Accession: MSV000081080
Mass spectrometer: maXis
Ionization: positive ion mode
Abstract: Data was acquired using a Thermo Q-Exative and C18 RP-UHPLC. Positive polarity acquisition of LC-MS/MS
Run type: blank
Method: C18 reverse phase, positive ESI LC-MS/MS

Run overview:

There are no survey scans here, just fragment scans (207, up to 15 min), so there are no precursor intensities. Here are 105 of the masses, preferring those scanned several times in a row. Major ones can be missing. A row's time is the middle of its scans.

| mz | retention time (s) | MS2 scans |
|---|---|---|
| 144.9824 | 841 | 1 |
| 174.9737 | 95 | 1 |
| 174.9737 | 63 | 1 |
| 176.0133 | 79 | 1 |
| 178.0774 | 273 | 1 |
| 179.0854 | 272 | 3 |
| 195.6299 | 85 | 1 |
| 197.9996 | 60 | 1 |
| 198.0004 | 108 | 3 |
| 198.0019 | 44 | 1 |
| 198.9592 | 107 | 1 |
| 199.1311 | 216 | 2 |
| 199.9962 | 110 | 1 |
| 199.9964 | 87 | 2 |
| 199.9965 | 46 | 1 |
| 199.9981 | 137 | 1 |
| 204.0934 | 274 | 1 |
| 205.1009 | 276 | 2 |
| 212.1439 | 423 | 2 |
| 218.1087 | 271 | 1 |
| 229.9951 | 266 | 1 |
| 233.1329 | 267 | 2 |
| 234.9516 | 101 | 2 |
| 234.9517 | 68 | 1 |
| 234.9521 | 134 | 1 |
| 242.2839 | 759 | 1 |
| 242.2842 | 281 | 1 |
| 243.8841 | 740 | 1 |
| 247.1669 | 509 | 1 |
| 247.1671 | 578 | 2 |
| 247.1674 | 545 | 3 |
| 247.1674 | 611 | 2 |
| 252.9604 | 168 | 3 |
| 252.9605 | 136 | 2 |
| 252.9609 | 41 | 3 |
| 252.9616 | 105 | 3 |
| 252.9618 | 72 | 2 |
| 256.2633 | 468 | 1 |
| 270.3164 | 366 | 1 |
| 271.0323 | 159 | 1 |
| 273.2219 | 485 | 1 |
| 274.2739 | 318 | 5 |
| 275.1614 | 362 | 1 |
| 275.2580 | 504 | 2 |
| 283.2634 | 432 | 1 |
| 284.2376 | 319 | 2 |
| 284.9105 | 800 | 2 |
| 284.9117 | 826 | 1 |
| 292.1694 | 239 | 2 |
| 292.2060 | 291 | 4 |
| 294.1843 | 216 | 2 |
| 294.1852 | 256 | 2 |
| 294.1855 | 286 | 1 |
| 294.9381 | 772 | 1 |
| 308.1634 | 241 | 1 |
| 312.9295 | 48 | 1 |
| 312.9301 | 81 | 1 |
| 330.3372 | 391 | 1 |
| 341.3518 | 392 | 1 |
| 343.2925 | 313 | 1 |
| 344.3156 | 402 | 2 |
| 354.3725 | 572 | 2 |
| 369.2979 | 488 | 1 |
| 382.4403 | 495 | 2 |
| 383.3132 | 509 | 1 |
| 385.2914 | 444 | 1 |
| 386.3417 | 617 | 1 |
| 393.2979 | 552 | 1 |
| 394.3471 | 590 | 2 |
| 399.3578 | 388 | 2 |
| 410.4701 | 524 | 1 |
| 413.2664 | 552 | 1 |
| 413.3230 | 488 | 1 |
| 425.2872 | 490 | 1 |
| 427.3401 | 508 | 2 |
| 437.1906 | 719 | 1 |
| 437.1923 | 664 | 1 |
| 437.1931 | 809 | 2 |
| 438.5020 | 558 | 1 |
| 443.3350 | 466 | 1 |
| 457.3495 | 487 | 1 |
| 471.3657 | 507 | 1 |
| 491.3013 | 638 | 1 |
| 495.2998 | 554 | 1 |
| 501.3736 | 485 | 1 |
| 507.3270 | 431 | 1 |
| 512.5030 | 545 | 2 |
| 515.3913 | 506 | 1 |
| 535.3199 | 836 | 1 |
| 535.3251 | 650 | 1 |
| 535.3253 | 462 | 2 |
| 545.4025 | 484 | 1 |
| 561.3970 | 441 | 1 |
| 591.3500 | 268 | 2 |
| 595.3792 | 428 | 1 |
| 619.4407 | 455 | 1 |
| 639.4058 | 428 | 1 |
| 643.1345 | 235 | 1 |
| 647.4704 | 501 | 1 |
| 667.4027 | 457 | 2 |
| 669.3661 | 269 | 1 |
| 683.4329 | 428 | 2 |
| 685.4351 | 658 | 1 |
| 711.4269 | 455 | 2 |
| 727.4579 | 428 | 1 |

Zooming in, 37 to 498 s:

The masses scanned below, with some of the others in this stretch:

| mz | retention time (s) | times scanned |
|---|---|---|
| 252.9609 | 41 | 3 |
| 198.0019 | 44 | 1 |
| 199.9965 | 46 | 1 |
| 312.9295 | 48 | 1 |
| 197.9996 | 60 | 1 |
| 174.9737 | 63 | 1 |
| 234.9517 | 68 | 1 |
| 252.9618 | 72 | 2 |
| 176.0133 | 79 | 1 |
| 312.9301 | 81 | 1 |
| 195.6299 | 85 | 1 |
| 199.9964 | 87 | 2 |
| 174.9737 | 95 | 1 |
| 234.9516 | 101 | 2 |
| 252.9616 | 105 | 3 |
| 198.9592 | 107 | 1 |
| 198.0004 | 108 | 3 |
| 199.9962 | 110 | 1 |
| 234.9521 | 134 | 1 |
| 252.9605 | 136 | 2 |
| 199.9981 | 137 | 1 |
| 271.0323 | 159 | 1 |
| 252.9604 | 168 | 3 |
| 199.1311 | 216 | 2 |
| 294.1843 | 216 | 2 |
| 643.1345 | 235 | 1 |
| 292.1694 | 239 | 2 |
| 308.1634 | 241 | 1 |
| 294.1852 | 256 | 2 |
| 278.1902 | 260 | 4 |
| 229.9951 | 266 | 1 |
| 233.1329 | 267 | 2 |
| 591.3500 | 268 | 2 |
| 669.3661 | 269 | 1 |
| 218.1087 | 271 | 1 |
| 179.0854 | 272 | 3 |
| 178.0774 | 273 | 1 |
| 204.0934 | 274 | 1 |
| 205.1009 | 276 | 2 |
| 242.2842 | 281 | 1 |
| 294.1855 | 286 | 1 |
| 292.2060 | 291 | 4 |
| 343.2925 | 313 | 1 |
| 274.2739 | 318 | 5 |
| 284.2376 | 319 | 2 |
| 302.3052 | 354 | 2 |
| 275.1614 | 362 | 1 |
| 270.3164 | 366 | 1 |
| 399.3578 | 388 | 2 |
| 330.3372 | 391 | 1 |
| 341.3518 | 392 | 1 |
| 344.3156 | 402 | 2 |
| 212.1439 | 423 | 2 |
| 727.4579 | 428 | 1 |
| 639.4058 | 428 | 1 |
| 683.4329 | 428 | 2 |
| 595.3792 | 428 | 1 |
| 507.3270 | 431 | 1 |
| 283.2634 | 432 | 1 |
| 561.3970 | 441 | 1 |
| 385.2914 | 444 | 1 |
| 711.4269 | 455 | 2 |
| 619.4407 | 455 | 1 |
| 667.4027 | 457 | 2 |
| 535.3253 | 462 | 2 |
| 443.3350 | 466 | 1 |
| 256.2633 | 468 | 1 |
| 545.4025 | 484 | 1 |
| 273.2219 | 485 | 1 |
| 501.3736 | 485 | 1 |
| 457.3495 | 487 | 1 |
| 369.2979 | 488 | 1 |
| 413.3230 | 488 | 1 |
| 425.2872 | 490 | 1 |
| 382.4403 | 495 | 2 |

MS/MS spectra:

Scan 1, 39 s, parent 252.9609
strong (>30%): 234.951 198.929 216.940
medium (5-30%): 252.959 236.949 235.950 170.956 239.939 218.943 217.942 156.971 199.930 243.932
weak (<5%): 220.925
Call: Likely inorganic or metal-containing ion.

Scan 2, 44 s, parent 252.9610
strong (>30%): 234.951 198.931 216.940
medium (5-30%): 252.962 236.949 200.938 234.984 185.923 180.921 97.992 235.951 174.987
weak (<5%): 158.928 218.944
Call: Likely inorganic or metal-containing ion.

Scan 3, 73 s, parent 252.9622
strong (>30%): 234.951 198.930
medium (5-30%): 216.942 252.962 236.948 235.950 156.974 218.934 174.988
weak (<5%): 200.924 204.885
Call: Likely inorganic or metal-containing ion.

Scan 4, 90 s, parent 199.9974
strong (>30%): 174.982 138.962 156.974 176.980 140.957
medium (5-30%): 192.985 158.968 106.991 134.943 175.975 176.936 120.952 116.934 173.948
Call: Likely inorganic or metal-containing ion.

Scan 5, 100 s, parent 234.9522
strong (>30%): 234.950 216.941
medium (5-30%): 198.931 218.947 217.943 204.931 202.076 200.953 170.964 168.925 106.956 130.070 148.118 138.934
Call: Likely inorganic or metal-containing ion.

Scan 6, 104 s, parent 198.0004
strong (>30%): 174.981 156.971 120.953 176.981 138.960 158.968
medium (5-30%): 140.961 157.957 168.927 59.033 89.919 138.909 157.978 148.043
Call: Likely inorganic or metal-containing ion.

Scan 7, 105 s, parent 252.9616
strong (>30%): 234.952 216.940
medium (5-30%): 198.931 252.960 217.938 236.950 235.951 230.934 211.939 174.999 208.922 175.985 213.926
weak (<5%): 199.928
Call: Likely inorganic or metal-containing ion.

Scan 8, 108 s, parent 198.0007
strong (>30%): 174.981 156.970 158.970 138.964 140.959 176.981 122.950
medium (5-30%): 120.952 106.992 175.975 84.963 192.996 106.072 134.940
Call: Likely inorganic or metal-containing ion.

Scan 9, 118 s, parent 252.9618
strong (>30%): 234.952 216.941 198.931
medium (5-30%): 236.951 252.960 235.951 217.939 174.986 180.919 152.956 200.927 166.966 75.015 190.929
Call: Likely inorganic or metal-containing ion.

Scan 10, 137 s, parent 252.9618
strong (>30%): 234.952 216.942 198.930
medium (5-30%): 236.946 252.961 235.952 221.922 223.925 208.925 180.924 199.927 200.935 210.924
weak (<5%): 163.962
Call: Likely inorganic or metal-containing ion.

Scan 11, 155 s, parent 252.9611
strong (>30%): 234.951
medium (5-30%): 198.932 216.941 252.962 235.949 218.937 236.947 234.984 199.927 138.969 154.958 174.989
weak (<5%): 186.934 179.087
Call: Likely inorganic or metal-containing ion.

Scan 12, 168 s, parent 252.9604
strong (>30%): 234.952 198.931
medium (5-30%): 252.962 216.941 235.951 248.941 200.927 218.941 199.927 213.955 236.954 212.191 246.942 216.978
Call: Likely inorganic or metal-containing ion.

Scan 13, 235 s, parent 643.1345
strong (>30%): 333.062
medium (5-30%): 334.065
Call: Ion formula probably C24H28N8NaO8S2+. This scan alone may not settle the call.

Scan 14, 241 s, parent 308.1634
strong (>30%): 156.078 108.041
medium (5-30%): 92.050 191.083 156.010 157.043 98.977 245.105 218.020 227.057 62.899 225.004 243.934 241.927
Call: Fragments with one fitting formula: 92.050 C6H6N+.

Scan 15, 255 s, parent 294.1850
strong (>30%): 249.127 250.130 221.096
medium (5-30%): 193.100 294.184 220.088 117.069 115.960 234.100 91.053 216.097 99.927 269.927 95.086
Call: Ion formula probably C20H24NO+.
Fragment ions:
95.086 C7H11+
193.100 C15H13+
220.088 C16H12O+•
221.096 C16H13O+
249.127 C18H17O+
294.184 C20H24NO+ precursor

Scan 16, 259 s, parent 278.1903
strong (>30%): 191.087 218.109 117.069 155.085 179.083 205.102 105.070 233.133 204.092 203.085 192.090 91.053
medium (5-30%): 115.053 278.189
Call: Ion formula C20H24N+; adduct and structure open. This scan alone may not settle the call.
Fragment ions:
105.070 C8H9+
117.069 C9H9+
155.085 C12H11+
204.092 C16H12+•
205.102 C16H13+
218.109 C17H14+•
233.133 C18H17+
278.189 C20H24N+ precursor

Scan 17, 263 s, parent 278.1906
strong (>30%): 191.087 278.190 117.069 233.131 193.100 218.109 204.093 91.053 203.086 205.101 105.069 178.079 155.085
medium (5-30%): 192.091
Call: Ion formula C20H24N+; adduct and structure open. Class: Dibenzocycloheptenes.
Fragment ions:
91.053 C7H7+
117.069 C9H9+
155.085 C12H11+
193.100 C15H13+
204.093 C16H12+•
205.101 C16H13+
218.109 C17H14+•
233.131 C18H17+
278.190 C20H24N+ precursor

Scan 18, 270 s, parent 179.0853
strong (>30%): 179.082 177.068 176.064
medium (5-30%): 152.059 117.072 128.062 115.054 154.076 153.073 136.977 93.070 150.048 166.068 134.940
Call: Ion formula probably C14H11+.

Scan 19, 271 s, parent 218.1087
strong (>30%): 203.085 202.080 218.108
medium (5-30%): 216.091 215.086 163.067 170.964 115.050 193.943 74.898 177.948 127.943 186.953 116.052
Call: Unknown.

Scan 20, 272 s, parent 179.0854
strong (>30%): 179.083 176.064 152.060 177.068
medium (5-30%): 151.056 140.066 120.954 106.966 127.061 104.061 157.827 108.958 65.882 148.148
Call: Ion formula probably C14H11+.

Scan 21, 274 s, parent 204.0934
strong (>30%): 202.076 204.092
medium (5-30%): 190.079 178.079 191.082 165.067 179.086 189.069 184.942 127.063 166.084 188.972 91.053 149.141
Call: No annotation.

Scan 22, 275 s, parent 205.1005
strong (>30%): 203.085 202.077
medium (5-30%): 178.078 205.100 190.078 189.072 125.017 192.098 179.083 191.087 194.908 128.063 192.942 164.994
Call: Ion formula probably C16H13+. This scan alone may not settle the call.

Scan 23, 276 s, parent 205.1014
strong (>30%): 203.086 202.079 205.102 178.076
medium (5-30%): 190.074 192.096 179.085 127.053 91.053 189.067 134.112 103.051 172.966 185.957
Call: Ion formula probably C16H13+.

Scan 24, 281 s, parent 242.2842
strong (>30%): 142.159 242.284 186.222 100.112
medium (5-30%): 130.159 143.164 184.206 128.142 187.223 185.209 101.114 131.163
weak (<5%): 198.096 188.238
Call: Ion formula C16H36N+; adduct and structure open. Class: Organonitrogen compounds. This scan alone may not settle the call.
Fragment ions:
100.112 C6H14N+
130.159 C8H20N+
142.159 C9H20N+
184.206 C12H26N+
186.222 C12H28N+
242.284 C16H36N+ precursor

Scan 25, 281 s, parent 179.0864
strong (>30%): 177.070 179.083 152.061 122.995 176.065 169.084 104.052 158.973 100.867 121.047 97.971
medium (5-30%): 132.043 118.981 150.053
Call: Ion formula probably C14H11+. This scan alone may not settle the call.

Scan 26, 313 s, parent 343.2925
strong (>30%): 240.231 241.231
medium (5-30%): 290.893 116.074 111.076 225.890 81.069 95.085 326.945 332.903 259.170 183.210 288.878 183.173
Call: Fragments with one fitting formula: 95.085 C7H11+, 81.069 C6H9+.

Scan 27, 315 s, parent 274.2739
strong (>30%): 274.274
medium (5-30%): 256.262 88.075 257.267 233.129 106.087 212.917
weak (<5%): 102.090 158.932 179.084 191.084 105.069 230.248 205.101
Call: Ion formula probably C16H36NO2+.

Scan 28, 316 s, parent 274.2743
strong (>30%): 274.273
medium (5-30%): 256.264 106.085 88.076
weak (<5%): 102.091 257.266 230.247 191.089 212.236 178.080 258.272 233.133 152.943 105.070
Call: Ion C16H36NO2+, likely [M+H]+ of C16H35NO2; structure open.
Fragment ions:
88.076 C4H10NO+
102.091 C5H12NO+
106.085 C4H12NO2+
212.236 C14H30N+
230.247 C14H32NO+
256.264 C16H34NO+
274.273 C16H36NO2+ precursor

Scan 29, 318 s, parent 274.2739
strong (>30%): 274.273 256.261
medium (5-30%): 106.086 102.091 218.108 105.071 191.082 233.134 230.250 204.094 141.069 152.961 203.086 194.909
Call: Ion formula probably C16H36NO2+.

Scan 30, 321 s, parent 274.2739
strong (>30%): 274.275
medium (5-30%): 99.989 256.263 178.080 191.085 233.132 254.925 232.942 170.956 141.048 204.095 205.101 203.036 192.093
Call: Ion formula probably C16H36NO2+. Much of the strong signal is not assigned to this ion.

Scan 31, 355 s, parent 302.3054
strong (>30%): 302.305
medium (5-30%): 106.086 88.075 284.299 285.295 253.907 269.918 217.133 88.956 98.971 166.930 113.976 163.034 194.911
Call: Ion formula C18H40NO2+; adduct and structure open.

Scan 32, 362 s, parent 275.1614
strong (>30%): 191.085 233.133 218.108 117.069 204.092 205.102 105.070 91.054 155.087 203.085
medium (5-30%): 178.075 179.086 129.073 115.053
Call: Fragments with one fitting formula: 105.070 C8H9+, 91.054 C7H7+.

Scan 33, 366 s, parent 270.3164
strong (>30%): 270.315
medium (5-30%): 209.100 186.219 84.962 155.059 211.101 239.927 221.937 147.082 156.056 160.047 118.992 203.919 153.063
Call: Ion formula probably C18H40N+.

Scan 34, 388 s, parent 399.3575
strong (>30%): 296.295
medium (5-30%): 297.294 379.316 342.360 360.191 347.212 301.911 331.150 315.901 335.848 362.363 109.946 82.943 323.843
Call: Ion C23H47N2O3+, likely [M+H]+ of C23H46N2O3; structure open. Class: Carboxylic acids and derivatives.
Structure candidates for C23H46N2O3 [M+H]+, most likely first:
pendecamaine, CCCCCCCCCCCCCCCC(=O)NCCC[N+](C)(C)CC(=O)[O-] (0.46)
not listed (0.54)
Fragment ions:
296.295 C19H38NO+

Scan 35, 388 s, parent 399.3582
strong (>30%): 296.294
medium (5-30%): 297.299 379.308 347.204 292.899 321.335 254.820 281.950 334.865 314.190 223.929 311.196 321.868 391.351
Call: Ion C23H47N2O3+, likely [M+H]+ of C23H46N2O3; structure open. Class: Carboxylic acids and derivatives.
Structure candidates for C23H46N2O3 [M+H]+, most likely first:
pendecamaine, CCCCCCCCCCCCCCCC(=O)NCCC[N+](C)(C)CC(=O)[O-] (0.46)
not listed (0.54)
Fragment ions:
296.294 C19H38NO+

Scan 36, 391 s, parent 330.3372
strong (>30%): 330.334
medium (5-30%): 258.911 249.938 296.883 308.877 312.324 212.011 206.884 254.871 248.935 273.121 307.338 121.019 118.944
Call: Ion formula probably C20H44NO2+. Much of the strong signal is not assigned to this ion.

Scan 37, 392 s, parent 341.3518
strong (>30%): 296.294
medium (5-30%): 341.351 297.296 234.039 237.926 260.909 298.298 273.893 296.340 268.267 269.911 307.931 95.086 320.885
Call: Ion formula probably C21H45N2O+. This scan alone may not settle the call.
Fragment ions:
296.294 C19H38NO+
341.351 C21H45N2O+ precursor

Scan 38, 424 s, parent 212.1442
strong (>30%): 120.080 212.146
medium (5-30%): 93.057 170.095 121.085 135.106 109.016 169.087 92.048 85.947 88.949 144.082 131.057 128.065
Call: Ion C15H18N+, likely [M+H]+ of C15H17N; structure open.
Structure candidates for C15H17N [M+H]+, most likely first:
N-phenyl-4-propan-2-ylaniline, CC(C)c1ccc(Nc2ccccc2)cc1 (0.21)
2-(4-phenylbutyl)pyridine, c1ccc(CCCCc2ccccn2)cc1 (0.17)
not listed (0.62)
Fragment ions:
92.048 C6H6N+
93.057 C6H7N+•
120.080 C8H10N+

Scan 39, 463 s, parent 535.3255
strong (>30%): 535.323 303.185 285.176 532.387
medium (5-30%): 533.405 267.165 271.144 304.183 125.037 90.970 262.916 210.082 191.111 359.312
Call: No annotation.

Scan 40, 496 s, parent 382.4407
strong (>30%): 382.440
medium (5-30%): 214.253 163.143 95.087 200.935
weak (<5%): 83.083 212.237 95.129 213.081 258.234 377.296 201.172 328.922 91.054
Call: Likely Didodecyl-dimethylammonium, CCCCCCCCCCCC[N+](C)(C)CCCCCCCCCCCC or a close isomer (C26H56N, [M]+).

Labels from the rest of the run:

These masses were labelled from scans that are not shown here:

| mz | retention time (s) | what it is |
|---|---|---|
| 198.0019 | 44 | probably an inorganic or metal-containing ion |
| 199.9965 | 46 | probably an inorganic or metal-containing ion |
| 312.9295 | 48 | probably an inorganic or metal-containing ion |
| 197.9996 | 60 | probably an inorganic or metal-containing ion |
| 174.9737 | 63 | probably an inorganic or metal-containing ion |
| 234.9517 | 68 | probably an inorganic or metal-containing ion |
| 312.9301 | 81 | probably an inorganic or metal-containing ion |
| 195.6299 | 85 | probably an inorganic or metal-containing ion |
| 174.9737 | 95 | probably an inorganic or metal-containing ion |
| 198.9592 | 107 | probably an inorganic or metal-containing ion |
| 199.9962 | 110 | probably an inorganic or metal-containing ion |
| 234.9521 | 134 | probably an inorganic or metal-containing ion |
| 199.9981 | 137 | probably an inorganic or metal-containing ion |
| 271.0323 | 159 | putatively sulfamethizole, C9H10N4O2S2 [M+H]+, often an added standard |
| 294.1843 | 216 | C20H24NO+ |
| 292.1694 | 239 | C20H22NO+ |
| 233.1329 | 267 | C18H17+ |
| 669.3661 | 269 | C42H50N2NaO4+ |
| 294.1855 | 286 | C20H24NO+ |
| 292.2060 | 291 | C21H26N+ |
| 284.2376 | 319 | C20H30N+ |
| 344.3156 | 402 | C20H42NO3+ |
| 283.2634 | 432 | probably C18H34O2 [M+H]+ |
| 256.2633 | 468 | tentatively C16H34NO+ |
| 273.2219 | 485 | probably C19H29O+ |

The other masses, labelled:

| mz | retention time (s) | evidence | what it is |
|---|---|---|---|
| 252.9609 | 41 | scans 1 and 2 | probably an inorganic or metal-containing ion |
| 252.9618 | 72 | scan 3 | probably an inorganic or metal-containing ion |
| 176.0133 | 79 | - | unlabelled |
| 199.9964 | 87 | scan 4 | probably an inorganic or metal-containing ion |
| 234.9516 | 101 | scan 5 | probably an inorganic or metal-containing ion |
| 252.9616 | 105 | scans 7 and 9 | probably an inorganic or metal-containing ion |
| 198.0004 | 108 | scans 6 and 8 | probably an inorganic or metal-containing ion |
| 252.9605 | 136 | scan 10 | probably an inorganic or metal-containing ion |
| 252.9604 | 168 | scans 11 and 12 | probably an inorganic or metal-containing ion |
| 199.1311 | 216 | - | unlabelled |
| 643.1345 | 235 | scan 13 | tentatively C24H28N8NaO8S2+ |
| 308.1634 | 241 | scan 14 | unlabelled |
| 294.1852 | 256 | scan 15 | tentatively C20H24NO+ |
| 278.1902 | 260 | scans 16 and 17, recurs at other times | probably C20H24N+ (perhaps background, or a peak's tail) |
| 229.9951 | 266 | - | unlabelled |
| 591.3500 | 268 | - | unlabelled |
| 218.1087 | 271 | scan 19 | unlabelled |
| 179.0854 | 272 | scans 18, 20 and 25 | tentatively C14H11+ |
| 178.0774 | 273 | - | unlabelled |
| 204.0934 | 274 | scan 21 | unlabelled |
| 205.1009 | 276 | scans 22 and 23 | tentatively C16H13+ |
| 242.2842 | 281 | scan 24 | probably C16H36N+ |
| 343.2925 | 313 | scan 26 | unlabelled |
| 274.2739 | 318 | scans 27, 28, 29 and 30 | probably C16H35NO2 [M+H]+ |
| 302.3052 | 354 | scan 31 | probably C18H40NO2+ |
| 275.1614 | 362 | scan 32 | unlabelled |
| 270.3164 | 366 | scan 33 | tentatively C18H40N+ |
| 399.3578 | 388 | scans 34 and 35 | probably C23H46N2O3 [M+H]+ |
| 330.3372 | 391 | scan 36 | tentatively C20H44NO2+ (the spectrum may be mixed) |
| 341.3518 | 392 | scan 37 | tentatively C21H45N2O+ |
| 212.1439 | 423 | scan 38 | probably C15H17N [M+H]+ |
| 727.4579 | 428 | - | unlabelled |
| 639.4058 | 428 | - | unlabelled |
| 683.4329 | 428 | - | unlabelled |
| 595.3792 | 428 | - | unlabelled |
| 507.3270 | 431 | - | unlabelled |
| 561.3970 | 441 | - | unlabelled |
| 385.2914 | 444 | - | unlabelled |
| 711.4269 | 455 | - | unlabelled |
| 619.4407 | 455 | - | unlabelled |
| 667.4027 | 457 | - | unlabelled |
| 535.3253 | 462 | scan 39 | unlabelled |
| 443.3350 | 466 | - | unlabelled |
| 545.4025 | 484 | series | probably a PEG-type polymer or detergent, in a series with steps of C2H4O |
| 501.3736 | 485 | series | probably a PEG-type polymer or detergent, in a series with steps of C2H4O |
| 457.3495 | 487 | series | probably a PEG-type polymer or detergent, in a series with steps of C2H4O |
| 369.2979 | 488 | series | probably a PEG-type polymer or detergent, in a series with steps of C2H4O |
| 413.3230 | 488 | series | probably a PEG-type polymer or detergent, in a series with steps of C2H4O |
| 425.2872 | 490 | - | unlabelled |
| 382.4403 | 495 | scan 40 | likely Didodecyl-dimethylammonium or an isomer, C26H56N [M]+, usually a lab contaminant |